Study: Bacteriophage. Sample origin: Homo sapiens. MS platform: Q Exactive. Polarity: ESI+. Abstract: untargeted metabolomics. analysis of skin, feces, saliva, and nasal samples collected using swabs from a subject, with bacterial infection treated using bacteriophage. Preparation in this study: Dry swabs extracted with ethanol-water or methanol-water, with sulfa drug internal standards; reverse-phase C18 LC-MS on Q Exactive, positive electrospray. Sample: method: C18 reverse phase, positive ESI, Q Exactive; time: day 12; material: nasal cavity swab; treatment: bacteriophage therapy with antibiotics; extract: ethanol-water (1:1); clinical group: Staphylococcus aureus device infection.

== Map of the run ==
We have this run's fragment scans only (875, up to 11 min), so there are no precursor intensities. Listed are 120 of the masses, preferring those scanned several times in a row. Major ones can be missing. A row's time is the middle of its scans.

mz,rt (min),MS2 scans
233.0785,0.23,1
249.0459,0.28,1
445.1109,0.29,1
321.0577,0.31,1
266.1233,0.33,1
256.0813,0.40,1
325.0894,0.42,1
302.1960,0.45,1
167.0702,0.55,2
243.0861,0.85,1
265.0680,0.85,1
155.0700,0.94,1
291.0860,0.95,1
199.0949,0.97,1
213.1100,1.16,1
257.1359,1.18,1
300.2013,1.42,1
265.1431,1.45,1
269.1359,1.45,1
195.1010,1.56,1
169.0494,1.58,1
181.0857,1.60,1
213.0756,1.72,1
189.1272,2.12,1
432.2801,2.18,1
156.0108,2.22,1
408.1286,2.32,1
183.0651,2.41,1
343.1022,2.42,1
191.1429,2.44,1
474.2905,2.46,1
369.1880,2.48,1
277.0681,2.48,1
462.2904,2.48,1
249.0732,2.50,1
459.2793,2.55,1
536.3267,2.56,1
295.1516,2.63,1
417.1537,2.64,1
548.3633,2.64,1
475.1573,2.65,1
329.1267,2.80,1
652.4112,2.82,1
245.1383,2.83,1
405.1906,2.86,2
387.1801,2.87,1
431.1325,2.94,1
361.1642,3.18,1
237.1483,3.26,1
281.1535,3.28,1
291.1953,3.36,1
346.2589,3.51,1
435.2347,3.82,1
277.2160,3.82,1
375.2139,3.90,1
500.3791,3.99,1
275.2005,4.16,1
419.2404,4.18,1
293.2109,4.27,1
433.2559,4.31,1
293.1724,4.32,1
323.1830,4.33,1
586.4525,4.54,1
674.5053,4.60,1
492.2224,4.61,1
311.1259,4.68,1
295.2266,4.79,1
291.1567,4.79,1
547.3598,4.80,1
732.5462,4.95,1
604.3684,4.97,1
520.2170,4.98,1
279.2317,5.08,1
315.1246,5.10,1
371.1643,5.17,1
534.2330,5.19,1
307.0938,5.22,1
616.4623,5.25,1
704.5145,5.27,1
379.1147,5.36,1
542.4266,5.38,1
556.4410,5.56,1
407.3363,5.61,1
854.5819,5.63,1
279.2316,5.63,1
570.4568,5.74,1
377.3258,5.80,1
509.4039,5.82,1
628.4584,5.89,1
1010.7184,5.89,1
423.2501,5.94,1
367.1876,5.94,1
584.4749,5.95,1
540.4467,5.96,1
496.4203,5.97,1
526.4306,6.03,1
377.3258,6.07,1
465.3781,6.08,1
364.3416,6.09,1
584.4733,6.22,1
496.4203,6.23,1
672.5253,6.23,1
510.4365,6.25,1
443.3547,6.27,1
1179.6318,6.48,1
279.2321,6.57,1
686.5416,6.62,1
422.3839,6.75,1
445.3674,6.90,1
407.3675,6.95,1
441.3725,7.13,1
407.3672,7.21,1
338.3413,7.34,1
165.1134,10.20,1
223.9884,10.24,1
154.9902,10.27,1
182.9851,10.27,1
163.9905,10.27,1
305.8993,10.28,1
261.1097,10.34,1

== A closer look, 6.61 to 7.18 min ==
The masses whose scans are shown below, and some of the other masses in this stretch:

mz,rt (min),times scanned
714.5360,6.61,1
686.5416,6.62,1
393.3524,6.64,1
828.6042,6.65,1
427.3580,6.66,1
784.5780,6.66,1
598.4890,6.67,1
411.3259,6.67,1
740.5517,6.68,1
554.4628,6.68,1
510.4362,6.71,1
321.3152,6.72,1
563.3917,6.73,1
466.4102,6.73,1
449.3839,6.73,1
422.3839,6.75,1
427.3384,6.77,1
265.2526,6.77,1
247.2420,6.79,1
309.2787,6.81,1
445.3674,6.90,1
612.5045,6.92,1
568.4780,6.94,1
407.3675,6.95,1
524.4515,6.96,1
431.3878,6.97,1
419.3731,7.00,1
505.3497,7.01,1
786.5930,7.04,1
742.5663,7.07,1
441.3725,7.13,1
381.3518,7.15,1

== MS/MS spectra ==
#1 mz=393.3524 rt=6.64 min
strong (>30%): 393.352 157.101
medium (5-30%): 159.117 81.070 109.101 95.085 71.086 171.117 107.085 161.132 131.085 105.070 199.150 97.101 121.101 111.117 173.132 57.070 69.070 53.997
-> Tentative composition C29H45+. This ion alone may not settle the call.
Assigned peaks: 57.070 C4H9+; 69.070 C5H9+; 71.086 C5H11+; 81.070 C6H9+; 95.085 C7H11+; 97.101 C7H13+; 105.070 C8H9+; 107.085 C8H11+; 109.101 C8H13+; 111.117 C8H15+; 121.101 C9H13+; 131.085 C10H11+; 157.101 C12H13+; 159.117 C12H15+; 161.132 C12H17+; 171.117 C13H15+; 173.132 C13H17+; 393.352 C29H45+ (precursor)

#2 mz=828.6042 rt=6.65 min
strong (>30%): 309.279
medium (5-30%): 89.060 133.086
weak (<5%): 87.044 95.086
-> Tentatively CCCCCCCCC=CCCCCCCCC(=O)OCCOCCOCCOCCOCCOCCOCCOCCOCCOCCOCCOCCO or a related isomer (C42H82O14, [M+NH4]+).
Assigned peaks: 87.044 C4H7O2+; 89.060 C4H9O2+; 95.086 C7H11+; 133.086 C6H13O3+; 309.279 C20H37O2+

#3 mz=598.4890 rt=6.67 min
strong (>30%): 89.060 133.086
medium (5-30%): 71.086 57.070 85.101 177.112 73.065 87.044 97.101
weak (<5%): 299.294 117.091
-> Tentatively CCCCCCCCCCCCCCCOCCOCCOCCOCCOCCOCCOCCOCCO or a related isomer (C31H64O9, [M+NH4]+). Class: Organooxygen compounds.
Assigned peaks: 57.070 C4H9+; 71.086 C5H11+; 73.065 C4H9O+; 85.101 C6H13+; 87.044 C4H7O2+; 97.101 C7H13+; 117.091 C6H13O2+; 299.294 C19H39O2+

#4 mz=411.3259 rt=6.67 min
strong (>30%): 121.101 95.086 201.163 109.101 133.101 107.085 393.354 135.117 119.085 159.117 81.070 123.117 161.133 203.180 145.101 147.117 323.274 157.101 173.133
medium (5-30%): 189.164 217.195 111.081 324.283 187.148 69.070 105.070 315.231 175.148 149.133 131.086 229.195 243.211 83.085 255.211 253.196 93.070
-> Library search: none. Formula candidates: C28H43O2+, score 0.87. Under C28H43O2+: peaks explained: 323.274 C24H35+, 255.211 C19H27+, 253.196 C19H25+, 243.211 C18H27+, 229.195 C17H25+, 217.195 C16H25+, 203.180 C15H23+, 201.163 C15H21+, 189.164 C14H21+, 187.148 C14H19+, 175.148 C13H19+, 173.133 C13H17+, 161.133 C12H17+, 159.117 C12H15+, 157.101 C12H13+, 149.133 C11H17+, 147.117 C11H15+, 145.101 C11H13+, 135.117 C10H15+, 133.101 C10H13+, 131.086 C10H11+, 123.117 C9H15+, 121.101 C9H13+, 119.085 C9H11+, 111.081 C7H11O+, 109.101 C8H13+, 107.085 C8H11+, 105.070 C8H9+, 95.086 C7H11+, 93.070 C7H9+, 83.085 C6H11+, 81.070 C6H9+, 69.070 C5H9+.

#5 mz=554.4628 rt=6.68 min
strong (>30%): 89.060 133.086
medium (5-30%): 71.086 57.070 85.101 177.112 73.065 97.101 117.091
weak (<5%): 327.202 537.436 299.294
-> Tentatively CCCCCCCCCCCCCCCOCCOCCOCCOCCOCCOCCOCCO or a related isomer (C29H60O8, [M+NH4]+). Class: Organooxygen compounds.
Assigned peaks: 57.070 C4H9+; 71.086 C5H11+; 73.065 C4H9O+; 85.101 C6H13+; 97.101 C7H13+; 117.091 C6H13O2+; 299.294 C19H39O2+; 327.202 C14H31O8+; 537.436 C29H61O8+ (NH3 lost)

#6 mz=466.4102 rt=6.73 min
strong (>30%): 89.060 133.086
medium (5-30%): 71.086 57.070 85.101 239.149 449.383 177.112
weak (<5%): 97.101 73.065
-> Likely formula C25H52O6 ([M+NH4]+, ion C25H56NO6+).
Assigned peaks: 57.070 C4H9+; 71.086 C5H11+; 73.065 C4H9O+; 85.101 C6H13+; 97.101 C7H13+; 239.149 C10H23O6+; 449.383 C25H53O6+ (NH3 lost)

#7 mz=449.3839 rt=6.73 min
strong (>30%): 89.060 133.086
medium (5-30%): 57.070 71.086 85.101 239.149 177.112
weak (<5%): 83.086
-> Comes out with scan 6, and the two masses fit one molecule, C25H52O6, as [M+NH4]+ there and [M+H]+ here. Tentatively CCCCCCCCCCCCCCCOCCOCCOCCOCCOCCO or a related isomer (C25H52O6, [M+H]+). Class: Organooxygen compounds.
Assigned peaks: 57.070 C4H9+; 71.086 C5H11+; 83.086 C6H11+; 85.101 C6H13+; 239.149 C10H23O6+

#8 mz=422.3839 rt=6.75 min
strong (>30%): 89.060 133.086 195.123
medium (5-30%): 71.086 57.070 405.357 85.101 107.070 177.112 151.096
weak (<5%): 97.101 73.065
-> Tentatively 2-[2-[2-(2-pentadecoxyethoxy)ethoxy]ethoxy]ethanol, CCCCCCCCCCCCCCCOCCOCCOCCOCCO or a related isomer (C23H48O5, [M+NH4]+). Class: Organooxygen compounds.
Possible structures for C23H48O5 [M+NH4]+ (probability): 2-[2-[2-(2-pentadecoxyethoxy)ethoxy]ethoxy]ethanol, CCCCCCCCCCCCCCCOCCOCCOCCOCCO, p=0.41; none of these, p=0.59
Assigned peaks: 57.070 C4H9+; 71.086 C5H11+; 73.065 C4H9O+; 85.101 C6H13+; 97.101 C7H13+; 107.070 C4H11O3+; 151.096 C6H15O4+; 195.123 C8H19O5+; 405.357 C23H49O5+ (NH3 lost)

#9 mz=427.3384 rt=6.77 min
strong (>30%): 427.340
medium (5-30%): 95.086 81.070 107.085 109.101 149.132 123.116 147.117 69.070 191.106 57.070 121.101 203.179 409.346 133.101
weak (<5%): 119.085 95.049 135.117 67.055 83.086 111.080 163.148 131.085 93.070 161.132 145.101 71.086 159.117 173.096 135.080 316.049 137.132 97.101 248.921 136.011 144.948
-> Elutes with scan 8, and together they fit one molecule, C23H48O5, as [M+NH4]+ there and [M+Na]+ here. Tentatively 2-[2-[2-(2-pentadecoxyethoxy)ethoxy]ethoxy]ethanol, CCCCCCCCCCCCCCCOCCOCCOCCOCCO or a related isomer (C23H48O5, [M+Na]+). Class: Organooxygen compounds. This ion alone may not settle the call.
Assigned peaks: 57.070 C4H9+; 67.055 C5H7+; 69.070 C5H9+; 71.086 C5H11+; 81.070 C6H9+; 83.086 C6H11+; 93.070 C7H9+; 95.049 C6H7O+; 95.086 C7H11+; 97.101 C7H13+; 107.085 C8H11+; 109.101 C8H13+; 111.080 C7H11O+; 119.085 C9H11+; 121.101 C9H13+; 123.116 C9H15+; 131.085 C10H11+; 133.101 C10H13+; 135.080 C9H11O+; 135.117 C10H15+; 137.132 C10H17+; 145.101 C11H13+; 147.117 C11H15+; 149.132 C11H17+; 159.117 C12H15+; 161.132 C12H17+; 163.148 C12H19+; 203.179 C15H23+; 427.340 C23H48NaO5+ (precursor)

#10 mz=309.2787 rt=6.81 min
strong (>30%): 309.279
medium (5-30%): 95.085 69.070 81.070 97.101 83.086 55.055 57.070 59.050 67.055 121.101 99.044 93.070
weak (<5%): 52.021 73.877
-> Ion formula C20H37O2+; adduct and structure open.
Assigned peaks: 55.055 C4H7+; 57.070 C4H9+; 59.050 C3H7O+; 67.055 C5H7+; 69.070 C5H9+; 81.070 C6H9+; 83.086 C6H11+; 93.070 C7H9+; 95.085 C7H11+; 97.101 C7H13+; 99.044 C5H7O2+; 121.101 C9H13+; 309.279 C20H37O2+ (precursor)

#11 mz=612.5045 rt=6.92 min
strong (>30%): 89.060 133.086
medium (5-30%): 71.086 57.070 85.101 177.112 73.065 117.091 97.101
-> Tentatively CCCCCCCCCCCCOCCOCCOCCOCCOCCOCCOCCOCCOCCCC or a related isomer (C32H66O9, [M+NH4]+). Class: Organooxygen compounds.
Assigned peaks: 57.070 C4H9+; 71.086 C5H11+; 73.065 C4H9O+; 85.101 C6H13+; 97.101 C7H13+; 117.091 C6H13O2+

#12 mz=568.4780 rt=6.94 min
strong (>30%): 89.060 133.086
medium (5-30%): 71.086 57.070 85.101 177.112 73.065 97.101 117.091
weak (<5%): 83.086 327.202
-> Tentatively CCCCCCCCCCCCCCCCOCCOCCOCCOCCOCCOCCOCCO or a related isomer (C30H62O8, [M+NH4]+). Class: Organooxygen compounds.
Assigned peaks: 57.070 C4H9+; 71.086 C5H11+; 73.065 C4H9O+; 83.086 C6H11+; 85.101 C6H13+; 97.101 C7H13+; 117.091 C6H13O2+

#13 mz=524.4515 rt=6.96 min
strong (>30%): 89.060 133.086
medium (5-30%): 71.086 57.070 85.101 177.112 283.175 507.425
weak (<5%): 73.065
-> Tentatively CCCCCCCCCCCCCCCCOCCOCCOCCOCCOCCOCCO or a related isomer (C28H58O7, [M+NH4]+). Class: Organooxygen compounds.
Assigned peaks: 57.070 C4H9+; 71.086 C5H11+; 73.065 C4H9O+; 85.101 C6H13+; 283.175 C12H27O7+; 507.425 C28H59O7+ (NH3 lost)

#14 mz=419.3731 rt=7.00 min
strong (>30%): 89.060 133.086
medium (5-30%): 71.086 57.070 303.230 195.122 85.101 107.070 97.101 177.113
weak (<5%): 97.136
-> Likely formula C24H50O5 ([M+H]+, ion C24H51O5+). Class: Organooxygen compounds.
Possible structures for C24H50O5 [M+H]+ (probability): 2-[2-[2-(2-hexadecoxyethoxy)ethoxy]ethoxy]ethanol, CCCCCCCCCCCCCCCCOCCOCCOCCOCCO, p=0.49; none of these, p=0.51
Assigned peaks: 57.070 C4H9+; 71.086 C5H11+; 85.101 C6H13+; 97.101 C7H13+; 107.070 C4H11O3+; 195.122 C8H19O5+

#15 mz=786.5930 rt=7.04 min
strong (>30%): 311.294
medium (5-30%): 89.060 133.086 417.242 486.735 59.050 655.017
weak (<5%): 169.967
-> Tentatively CCCCCCCCCCCCCCCCCC(=O)OCCOCCOCCOCCOCCOCCOCCOCCOCCOCCOCCO or a related isomer (C40H80O13, [M+NH4]+).
Assigned peaks: 59.050 C3H7O+; 89.060 C4H9O2+; 133.086 C6H13O3+; 311.294 C20H39O2+

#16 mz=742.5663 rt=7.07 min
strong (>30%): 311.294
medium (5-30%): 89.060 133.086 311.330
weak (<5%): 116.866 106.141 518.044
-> Likely formula C38H76O12 ([M+NH4]+, ion C38H80NO12+).
Possible structures for C38H76O12 [M+NH4]+ (probability): CCCCCCCCCCCCCCCCCC(=O)OCCOCCOCCOCCOCCOCCOCCOCCOCCOCCO, p=0.51; none of these, p=0.49
Assigned peaks: 89.060 C4H9O2+; 133.086 C6H13O3+; 311.294 C20H39O2+; 311.330 C21H43O+

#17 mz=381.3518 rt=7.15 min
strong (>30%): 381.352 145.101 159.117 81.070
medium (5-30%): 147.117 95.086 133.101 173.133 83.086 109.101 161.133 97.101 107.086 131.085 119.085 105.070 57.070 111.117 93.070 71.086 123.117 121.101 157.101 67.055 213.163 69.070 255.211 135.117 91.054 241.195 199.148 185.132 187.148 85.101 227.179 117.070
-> Likely formula C28H48O2 ([M+H-2H2O]+, ion C28H45+). Class: Steroids and steroid derivatives.
Assigned peaks: 57.070 C4H9+; 67.055 C5H7+; 69.070 C5H9+; 71.086 C5H11+; 81.070 C6H9+; 83.086 C6H11+; 85.101 C6H13+; 91.054 C7H7+; 93.070 C7H9+; 95.086 C7H11+; 97.101 C7H13+; 105.070 C8H9+; 107.086 C8H11+; 109.101 C8H13+; 111.117 C8H15+; 117.070 C9H9+; 119.085 C9H11+; 121.101 C9H13+; 123.117 C9H15+; 131.085 C10H11+; 133.101 C10H13+; 135.117 C10H15+; 145.101 C11H13+; 147.117 C11H15+; 157.101 C12H13+; 159.117 C12H15+; 161.133 C12H17+; 173.133 C13H17+; 185.132 C14H17+; 187.148 C14H19+; 199.148 C15H19+; 213.163 C16H21+; 227.179 C17H23+; 241.195 C18H25+; 255.211 C19H27+; 381.352 C28H45+ (precursor)

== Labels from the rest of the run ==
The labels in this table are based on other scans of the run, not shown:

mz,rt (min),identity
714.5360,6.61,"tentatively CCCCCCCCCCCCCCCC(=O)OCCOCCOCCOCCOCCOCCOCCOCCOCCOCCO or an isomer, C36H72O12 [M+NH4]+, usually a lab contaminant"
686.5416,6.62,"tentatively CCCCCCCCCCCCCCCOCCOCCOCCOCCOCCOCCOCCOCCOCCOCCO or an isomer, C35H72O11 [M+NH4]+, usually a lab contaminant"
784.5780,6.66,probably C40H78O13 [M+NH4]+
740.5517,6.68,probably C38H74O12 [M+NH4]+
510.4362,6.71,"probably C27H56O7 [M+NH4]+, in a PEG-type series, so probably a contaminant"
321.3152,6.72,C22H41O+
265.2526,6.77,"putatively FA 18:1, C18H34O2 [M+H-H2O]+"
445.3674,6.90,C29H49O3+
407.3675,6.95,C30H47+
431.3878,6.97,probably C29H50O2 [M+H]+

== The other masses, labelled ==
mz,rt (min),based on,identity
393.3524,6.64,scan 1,tentatively C29H45+
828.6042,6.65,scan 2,"tentatively CCCCCCCCC=CCCCCCCCC(=O)OCCOCCOCCOCCOCCOCCOCCOCCOCCOCCOCCOCCO or an isomer, C42H82O14 [M+NH4]+, usually a lab contaminant"
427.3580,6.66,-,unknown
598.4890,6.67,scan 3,"tentatively CCCCCCCCCCCCCCCOCCOCCOCCOCCOCCOCCOCCOCCO or an isomer, C31H64O9 [M+NH4]+, usually a lab contaminant"
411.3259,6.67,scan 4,unknown
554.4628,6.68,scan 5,"tentatively CCCCCCCCCCCCCCCOCCOCCOCCOCCOCCOCCOCCO or an isomer, C29H60O8 [M+NH4]+, usually a lab contaminant"
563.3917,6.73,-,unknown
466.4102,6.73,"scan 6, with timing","probably [M+NH4]+ of the molecule that gives 449.3839 (tentatively CCCCCCCCCCCCCCCOCCOCCOCCOCCOCCO or an isomer), usually a lab contaminant"
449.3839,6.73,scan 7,"tentatively CCCCCCCCCCCCCCCOCCOCCOCCOCCOCCO or an isomer, C25H52O6 [M+H]+, usually a lab contaminant"
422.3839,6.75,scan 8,"tentatively 2-[2-[2-(2-pentadecoxyethoxy)ethoxy]ethoxy]ethanol or an isomer, C23H48O5 [M+NH4]+, usually a lab contaminant"
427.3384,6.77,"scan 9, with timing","probably [M+Na]+ of the molecule that gives 422.3839 (C23H48O5), usually a lab contaminant"
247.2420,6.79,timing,probably [M+H-2H2O]+ of the molecule that gives 265.2526 (putatively FA 18:1)
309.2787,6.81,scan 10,C20H37O2+
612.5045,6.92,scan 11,"tentatively CCCCCCCCCCCCOCCOCCOCCOCCOCCOCCOCCOCCOCCCC or an isomer, C32H66O9 [M+NH4]+, usually a lab contaminant"
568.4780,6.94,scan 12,"tentatively CCCCCCCCCCCCCCCCOCCOCCOCCOCCOCCOCCOCCO or an isomer, C30H62O8 [M+NH4]+, usually a lab contaminant"
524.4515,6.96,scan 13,"tentatively CCCCCCCCCCCCCCCCOCCOCCOCCOCCOCCOCCO or an isomer, C28H58O7 [M+NH4]+, usually a lab contaminant"
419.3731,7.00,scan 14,probably C24H50O5 [M+H]+
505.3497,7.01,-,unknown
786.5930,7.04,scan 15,"tentatively CCCCCCCCCCCCCCCCCC(=O)OCCOCCOCCOCCOCCOCCOCCOCCOCCOCCOCCO or an isomer, C40H80O13 [M+NH4]+, usually a lab contaminant"
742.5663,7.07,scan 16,probably C38H76O12 [M+NH4]+
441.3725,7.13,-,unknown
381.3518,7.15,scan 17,probably C28H48O2 [M+H-2H2O]+

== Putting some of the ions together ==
- At 6.73 min, 2 masses probably come from one molecule, tentatively CCCCCCCCCCCCCCCOCCOCCOCCOCCOCCO or an isomer (C25H52O6), usually a lab contaminant: 449.3839 [M+H]+ and 466.4102 [M+NH4]+.
- At 6.75 min, 2 masses probably come from one molecule, tentatively 2-[2-[2-(2-pentadecoxyethoxy)ethoxy]ethoxy]ethanol or an isomer (C23H48O5), usually a lab contaminant: 422.3839 [M+NH4]+ and 427.3384 [M+Na]+.
- At 6.77 min, 2 masses probably come from one molecule, putatively FA 18:1 (C18H34O2): 265.2526 [M+H-H2O]+ and 247.2420 [M+H-2H2O]+.